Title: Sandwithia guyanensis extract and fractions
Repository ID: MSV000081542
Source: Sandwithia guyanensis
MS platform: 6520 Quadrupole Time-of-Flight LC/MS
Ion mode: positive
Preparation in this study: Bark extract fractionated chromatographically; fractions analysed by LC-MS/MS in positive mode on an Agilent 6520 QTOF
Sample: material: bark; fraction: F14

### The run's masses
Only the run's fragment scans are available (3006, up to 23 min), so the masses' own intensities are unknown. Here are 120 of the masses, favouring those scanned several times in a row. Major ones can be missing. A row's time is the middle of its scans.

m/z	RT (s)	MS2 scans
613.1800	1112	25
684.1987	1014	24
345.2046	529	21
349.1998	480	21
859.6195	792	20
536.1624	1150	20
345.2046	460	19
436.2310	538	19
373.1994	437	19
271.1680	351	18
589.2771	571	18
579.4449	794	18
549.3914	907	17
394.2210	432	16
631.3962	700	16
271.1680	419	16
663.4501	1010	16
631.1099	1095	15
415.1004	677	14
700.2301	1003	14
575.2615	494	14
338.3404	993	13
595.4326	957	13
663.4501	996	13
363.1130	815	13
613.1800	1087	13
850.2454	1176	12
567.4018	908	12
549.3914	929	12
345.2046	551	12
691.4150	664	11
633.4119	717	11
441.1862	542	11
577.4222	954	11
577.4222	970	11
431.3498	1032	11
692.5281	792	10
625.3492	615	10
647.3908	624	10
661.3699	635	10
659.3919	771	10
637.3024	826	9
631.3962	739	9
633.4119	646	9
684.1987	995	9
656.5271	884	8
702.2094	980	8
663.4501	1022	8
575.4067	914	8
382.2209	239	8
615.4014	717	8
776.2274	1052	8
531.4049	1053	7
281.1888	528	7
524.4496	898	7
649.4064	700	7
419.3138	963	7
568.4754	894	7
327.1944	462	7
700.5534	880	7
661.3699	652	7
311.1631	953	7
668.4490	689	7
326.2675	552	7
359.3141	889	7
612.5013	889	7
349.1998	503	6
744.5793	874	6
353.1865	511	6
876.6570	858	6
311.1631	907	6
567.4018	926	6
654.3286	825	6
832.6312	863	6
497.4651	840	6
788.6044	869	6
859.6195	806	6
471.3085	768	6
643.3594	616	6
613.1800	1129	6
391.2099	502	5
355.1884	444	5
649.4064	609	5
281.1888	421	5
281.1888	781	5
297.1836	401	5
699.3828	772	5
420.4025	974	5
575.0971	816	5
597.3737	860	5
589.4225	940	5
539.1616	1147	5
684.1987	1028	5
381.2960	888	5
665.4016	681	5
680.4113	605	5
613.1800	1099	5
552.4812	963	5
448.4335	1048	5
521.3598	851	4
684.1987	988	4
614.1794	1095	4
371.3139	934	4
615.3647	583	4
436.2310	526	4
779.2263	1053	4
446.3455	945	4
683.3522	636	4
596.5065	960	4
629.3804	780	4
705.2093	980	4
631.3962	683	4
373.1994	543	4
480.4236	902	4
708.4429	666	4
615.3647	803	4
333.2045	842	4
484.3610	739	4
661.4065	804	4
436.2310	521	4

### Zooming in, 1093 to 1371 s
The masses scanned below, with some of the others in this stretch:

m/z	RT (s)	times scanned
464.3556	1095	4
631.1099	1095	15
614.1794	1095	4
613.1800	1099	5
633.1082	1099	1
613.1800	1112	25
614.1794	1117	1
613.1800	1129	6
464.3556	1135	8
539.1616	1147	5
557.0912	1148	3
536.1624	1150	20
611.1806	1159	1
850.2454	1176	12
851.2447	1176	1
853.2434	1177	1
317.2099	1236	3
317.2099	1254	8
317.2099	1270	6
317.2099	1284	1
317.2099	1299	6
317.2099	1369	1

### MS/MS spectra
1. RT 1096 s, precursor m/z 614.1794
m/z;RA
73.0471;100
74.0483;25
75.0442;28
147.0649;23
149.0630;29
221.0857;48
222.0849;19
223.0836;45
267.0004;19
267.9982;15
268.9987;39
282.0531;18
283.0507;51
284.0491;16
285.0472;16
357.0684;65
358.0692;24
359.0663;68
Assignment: Small ions: 75.0442 C3H7O2+. No confident formula. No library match.

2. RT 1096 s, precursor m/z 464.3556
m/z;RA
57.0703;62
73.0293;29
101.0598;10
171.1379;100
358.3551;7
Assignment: Best structure, with high confidence: Tetraethylene glycol di(2-ethylhexanoate), CCCCC(CC)C(=O)OCCOCCOCCOCCOC(=O)C(CC)CCCC (C24H46O7, [M+NH4]+). (p = 0.90). Likely class: Fatty Acyls.
Peak formulas, by exact mass:
m/z 171.1379 C10H19O2+ (*CCOC(=O)C(CC)CCCC)
m/z 101.0598 C5H9O2+
m/z 73.0293 C3H5O2+
m/z 57.0703 C4H9+ (*CCCC)
Possible structures for C24H46O7 [M+NH4]+ (probability):
Tetraethylene glycol di(2-ethylhexanoate), CCCCC(CC)C(=O)OCCOCCOCCOCCOC(=O)C(CC)CCCC, p=90%
none of these, p=10%

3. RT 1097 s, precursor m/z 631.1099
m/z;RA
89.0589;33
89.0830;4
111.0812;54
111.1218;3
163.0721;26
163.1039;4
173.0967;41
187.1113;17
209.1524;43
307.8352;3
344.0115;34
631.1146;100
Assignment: Best formula C25H17F3N8O9 as [M+H]+; not identified further.
Peak formulas, by exact mass:
m/z 631.1146 C25H18F3N8O9+ (precursor)
m/z 111.0812 C7H11O+
m/z 89.0589 C4H9O2+

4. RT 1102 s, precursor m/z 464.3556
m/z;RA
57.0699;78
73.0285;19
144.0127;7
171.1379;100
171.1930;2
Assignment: Best structure, with high confidence: Tetraethylene glycol di(2-ethylhexanoate), CCCCC(CC)C(=O)OCCOCCOCCOCCOC(=O)C(CC)CCCC (C24H46O7, [M+NH4]+). (p = 0.91). Likely class: Fatty Acyls.
Peak formulas, by exact mass:
m/z 171.1379 C10H19O2+ (*CCOC(=O)C(CC)CCCC)
m/z 73.0285 C3H5O2+
m/z 57.0699 C4H9+ (*CCCC)
Possible structures for C24H46O7 [M+NH4]+ (probability):
Tetraethylene glycol di(2-ethylhexanoate), CCCCC(CC)C(=O)OCCOCCOCCOCCOC(=O)C(CC)CCCC, p=91%
none of these, p=9%

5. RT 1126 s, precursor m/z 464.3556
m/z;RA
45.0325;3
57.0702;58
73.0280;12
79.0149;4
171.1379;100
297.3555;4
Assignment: Best structure, with high confidence: Tetraethylene glycol di(2-ethylhexanoate), CCCCC(CC)C(=O)OCCOCCOCCOCCOC(=O)C(CC)CCCC (C24H46O7, [M+NH4]+). (p = 0.91). Likely class: Fatty Acyls.
Peak formulas, by exact mass:
m/z 171.1379 C10H19O2+ (*CCOC(=O)C(CC)CCCC)
m/z 73.0280 C3H5O2+
m/z 57.0702 C4H9+ (*CCCC)
Possible structures for C24H46O7 [M+NH4]+ (probability):
Tetraethylene glycol di(2-ethylhexanoate), CCCCC(CC)C(=O)OCCOCCOCCOCCOC(=O)C(CC)CCCC, p=91%
none of these, p=9%

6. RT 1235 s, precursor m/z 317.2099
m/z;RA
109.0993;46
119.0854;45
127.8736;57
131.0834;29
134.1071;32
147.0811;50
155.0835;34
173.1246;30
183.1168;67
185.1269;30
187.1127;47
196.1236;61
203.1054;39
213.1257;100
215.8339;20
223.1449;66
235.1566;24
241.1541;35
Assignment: Composition C20H29O3+; not identified further. Some main peaks are unassigned, so the spectrum may be mixed.

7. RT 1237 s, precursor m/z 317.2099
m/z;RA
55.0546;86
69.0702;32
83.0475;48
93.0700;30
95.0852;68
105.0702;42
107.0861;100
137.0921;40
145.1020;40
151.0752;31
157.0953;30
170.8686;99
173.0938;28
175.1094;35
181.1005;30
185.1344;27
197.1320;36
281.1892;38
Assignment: Ion C20H29O3+, likely [M+H]+ of C20H28O3; structure open. (p = 0.90). Likely class: Prenol lipids.
Peak formulas, by exact mass:
m/z 281.1892 C20H25O+ (2 H2O lost)
m/z 197.1320 C15H17+
m/z 151.0752 C9H11O2+
m/z 145.1020 C11H13+
m/z 107.0861 C8H11+
m/z 105.0702 C8H9+
m/z 95.0852 C7H11+
m/z 93.0700 C7H9+
m/z 69.0702 C5H9+
m/z 55.0546 C4H7+
Possible structures for C20H28O3 [M+H]+ (probability):
Petasin, C=C(C)C1CC2(C)C(=CC1=O)CCC(OC(=O)C(C)=CC)C2C, p=46%
C=CCC1CC2(C)C(=CC1=O)CCC(OC(=O)C(C)=CC)C2C, p=4%
none of these, p=50%

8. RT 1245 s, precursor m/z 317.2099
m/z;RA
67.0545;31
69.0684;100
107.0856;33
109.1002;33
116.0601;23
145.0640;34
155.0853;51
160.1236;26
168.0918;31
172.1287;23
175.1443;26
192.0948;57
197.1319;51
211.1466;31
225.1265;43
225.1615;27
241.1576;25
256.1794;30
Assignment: Best ion formula, uncertain: C20H29O3+.

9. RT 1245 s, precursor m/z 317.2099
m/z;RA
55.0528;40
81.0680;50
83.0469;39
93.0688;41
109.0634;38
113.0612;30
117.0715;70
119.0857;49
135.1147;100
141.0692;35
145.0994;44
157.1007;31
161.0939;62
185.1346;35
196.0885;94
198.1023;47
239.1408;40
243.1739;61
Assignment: Composition C20H29O3+; not identified further. Some main peaks are unassigned, so the spectrum may be mixed.

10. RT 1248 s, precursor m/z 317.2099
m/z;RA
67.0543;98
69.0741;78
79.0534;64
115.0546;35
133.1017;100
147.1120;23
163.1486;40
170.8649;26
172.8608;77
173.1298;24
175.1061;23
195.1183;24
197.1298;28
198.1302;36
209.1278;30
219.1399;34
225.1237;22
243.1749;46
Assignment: Composition C20H29O3+; not identified further. Some main peaks are unassigned, so the spectrum may be mixed.

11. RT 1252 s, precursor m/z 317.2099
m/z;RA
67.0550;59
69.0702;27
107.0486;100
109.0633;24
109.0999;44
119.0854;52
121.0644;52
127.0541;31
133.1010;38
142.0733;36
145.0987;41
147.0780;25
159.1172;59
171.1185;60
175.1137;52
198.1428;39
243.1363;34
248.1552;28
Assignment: Composition C20H29O3+; not identified further.

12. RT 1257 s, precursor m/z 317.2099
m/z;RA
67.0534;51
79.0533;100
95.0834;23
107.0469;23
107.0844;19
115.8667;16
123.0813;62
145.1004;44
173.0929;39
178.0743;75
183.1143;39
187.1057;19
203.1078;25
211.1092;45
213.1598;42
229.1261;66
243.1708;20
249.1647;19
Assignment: Composition C20H29O3+; not identified further. Some main peaks are unassigned, so the spectrum may be mixed.

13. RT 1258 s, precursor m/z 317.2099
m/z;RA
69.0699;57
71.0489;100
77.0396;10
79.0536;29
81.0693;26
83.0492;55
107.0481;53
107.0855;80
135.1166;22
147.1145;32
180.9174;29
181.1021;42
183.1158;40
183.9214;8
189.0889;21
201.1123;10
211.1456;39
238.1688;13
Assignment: Best ion formula, uncertain: C20H29O3+. (p = 0.90).
Peak formulas, by exact mass:
m/z 135.1166 C10H15+
m/z 107.0855 C8H11+
m/z 83.0492 C5H7O+
m/z 81.0693 C6H9+
m/z 79.0536 C6H7+
m/z 71.0489 C4H7O+
m/z 69.0699 C5H9+

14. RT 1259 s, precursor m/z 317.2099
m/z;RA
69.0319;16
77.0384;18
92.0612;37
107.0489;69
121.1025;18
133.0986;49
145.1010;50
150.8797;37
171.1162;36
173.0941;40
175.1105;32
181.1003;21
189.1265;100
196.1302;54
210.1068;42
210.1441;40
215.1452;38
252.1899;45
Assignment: Ion C20H29O3+, likely [M+H]+ of C20H28O3; structure open.

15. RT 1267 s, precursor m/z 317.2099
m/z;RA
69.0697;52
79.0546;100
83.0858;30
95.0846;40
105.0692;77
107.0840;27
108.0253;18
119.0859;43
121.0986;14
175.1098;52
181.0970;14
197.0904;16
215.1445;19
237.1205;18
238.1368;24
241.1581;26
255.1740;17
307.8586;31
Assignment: Ion C20H29O3+, likely [M+H]+ of C20H28O3; structure open. (p = 0.77).
Peak formulas, by exact mass:
m/z 255.1740 C18H23O+ (C2H6O2 lost)
m/z 241.1581 C17H21O+ (C3H8O2 lost)
m/z 119.0859 C9H11+
m/z 105.0692 C8H9+
m/z 95.0846 C7H11+
m/z 83.0858 C6H11+
m/z 79.0546 C6H7+
m/z 69.0697 C5H9+

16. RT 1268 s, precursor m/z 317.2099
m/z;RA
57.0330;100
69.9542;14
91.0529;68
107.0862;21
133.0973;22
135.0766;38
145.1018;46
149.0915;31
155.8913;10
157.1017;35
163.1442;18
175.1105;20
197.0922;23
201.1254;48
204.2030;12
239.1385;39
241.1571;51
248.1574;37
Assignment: Small ions: 157.1017 C12H13+, 145.1018 C11H13+, 107.0862 C8H11+, 57.0330 C3H5O+. No confident formula. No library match.

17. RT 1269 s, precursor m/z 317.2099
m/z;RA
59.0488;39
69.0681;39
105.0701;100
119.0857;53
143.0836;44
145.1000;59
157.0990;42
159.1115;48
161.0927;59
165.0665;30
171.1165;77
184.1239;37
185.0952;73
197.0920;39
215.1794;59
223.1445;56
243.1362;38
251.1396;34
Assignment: Composition C20H29O3+; not identified further.

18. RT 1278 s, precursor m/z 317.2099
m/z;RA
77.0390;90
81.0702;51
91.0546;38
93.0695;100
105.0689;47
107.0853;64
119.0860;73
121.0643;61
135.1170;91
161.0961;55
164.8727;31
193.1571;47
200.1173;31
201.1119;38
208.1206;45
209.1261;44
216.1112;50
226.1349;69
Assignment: Ion C20H29O3+, likely [M+H]+ of C20H28O3; structure open. (p = 0.75).
Peak formulas, by exact mass:
m/z 226.1349 C16H18O+•
m/z 161.0961 C11H13O+
m/z 135.1170 C10H15+
m/z 121.0643 C8H9O+
m/z 119.0860 C9H11+
m/z 107.0853 C8H11+
m/z 93.0695 C7H9+
m/z 91.0546 C7H7+
m/z 81.0702 C6H9+
m/z 77.0390 C6H5+
Possible structures for C20H28O3 [M+H]+ (probability):
Petasin, C=C(C)C1CC2(C)C(=CC1=O)CCC(OC(=O)C(C)=CC)C2C, p=18%
CC12C(CO)=CC(=O)C=C1CCC1C2CCC2(C)C(O)CCC12, p=7%
Isopetasin, CC=C(C)C(=O)OC1CCC2=CC(=O)C(=C(C)C)CC2(C)C1C, p=3%
none of these, p=72%

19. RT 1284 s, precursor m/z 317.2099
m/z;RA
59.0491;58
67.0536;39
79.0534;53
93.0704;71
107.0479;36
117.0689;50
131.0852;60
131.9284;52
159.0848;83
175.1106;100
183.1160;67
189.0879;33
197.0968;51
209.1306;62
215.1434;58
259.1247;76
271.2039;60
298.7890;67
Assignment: Ion C20H29O3+, likely [M+H]+ of C20H28O3; structure open.

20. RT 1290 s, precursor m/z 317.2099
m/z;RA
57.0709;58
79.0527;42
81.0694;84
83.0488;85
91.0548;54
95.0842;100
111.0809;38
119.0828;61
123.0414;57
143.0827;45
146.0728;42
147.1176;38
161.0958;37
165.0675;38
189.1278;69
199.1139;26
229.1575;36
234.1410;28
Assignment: Composition C20H29O3+; not identified further. (p = 0.96).
Peak formulas, by exact mass:
m/z 234.1410 C18H18+•
m/z 189.1278 C13H17O+
m/z 161.0958 C11H13O+
m/z 147.1176 C11H15+
m/z 146.0728 C10H10O+•
m/z 111.0809 C7H11O+
m/z 91.0548 C7H7+
m/z 83.0488 C5H7O+
m/z 81.0694 C6H9+
m/z 57.0709 C4H9+

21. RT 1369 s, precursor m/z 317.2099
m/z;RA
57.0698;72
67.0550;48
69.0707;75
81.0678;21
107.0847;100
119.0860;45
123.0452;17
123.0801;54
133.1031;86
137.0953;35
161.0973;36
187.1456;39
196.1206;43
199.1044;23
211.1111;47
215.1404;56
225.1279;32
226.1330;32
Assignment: Ion C20H29O3+, likely [M+H]+ of C20H28O3; structure open.

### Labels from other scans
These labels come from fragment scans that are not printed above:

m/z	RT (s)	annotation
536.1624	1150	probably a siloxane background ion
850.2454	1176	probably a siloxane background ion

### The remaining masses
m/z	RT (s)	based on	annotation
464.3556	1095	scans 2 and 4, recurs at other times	Tetraethylene glycol di(2-ethylhexanoate), C24H46O7 [M+NH4]+, usually a lab contaminant (perhaps background, or a peak's tail)
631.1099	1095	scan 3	probably C25H17F3N8O9 [M+H]+
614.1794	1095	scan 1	unknown
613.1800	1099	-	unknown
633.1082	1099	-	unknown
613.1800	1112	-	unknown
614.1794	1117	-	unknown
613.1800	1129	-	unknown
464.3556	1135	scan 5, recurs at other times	Tetraethylene glycol di(2-ethylhexanoate), C24H46O7 [M+NH4]+, usually a lab contaminant (perhaps background, or a peak's tail)
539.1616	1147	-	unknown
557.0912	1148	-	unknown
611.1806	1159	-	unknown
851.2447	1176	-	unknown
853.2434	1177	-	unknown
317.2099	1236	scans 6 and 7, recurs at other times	probably C20H28O3 [M+H]+ (perhaps background, or a peak's tail)
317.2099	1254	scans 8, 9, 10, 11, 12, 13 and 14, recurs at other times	probably C20H28O3 [M+H]+ (perhaps background, or a peak's tail)
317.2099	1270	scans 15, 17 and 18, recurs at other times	probably C20H28O3 [M+H]+ (perhaps background, or a peak's tail)
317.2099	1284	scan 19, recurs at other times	probably C20H28O3 [M+H]+ (perhaps background, or a peak's tail)
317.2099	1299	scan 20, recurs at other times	C20H29O3+ (perhaps background, or a peak's tail)
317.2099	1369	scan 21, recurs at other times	probably C20H28O3 [M+H]+ (perhaps background, or a peak's tail)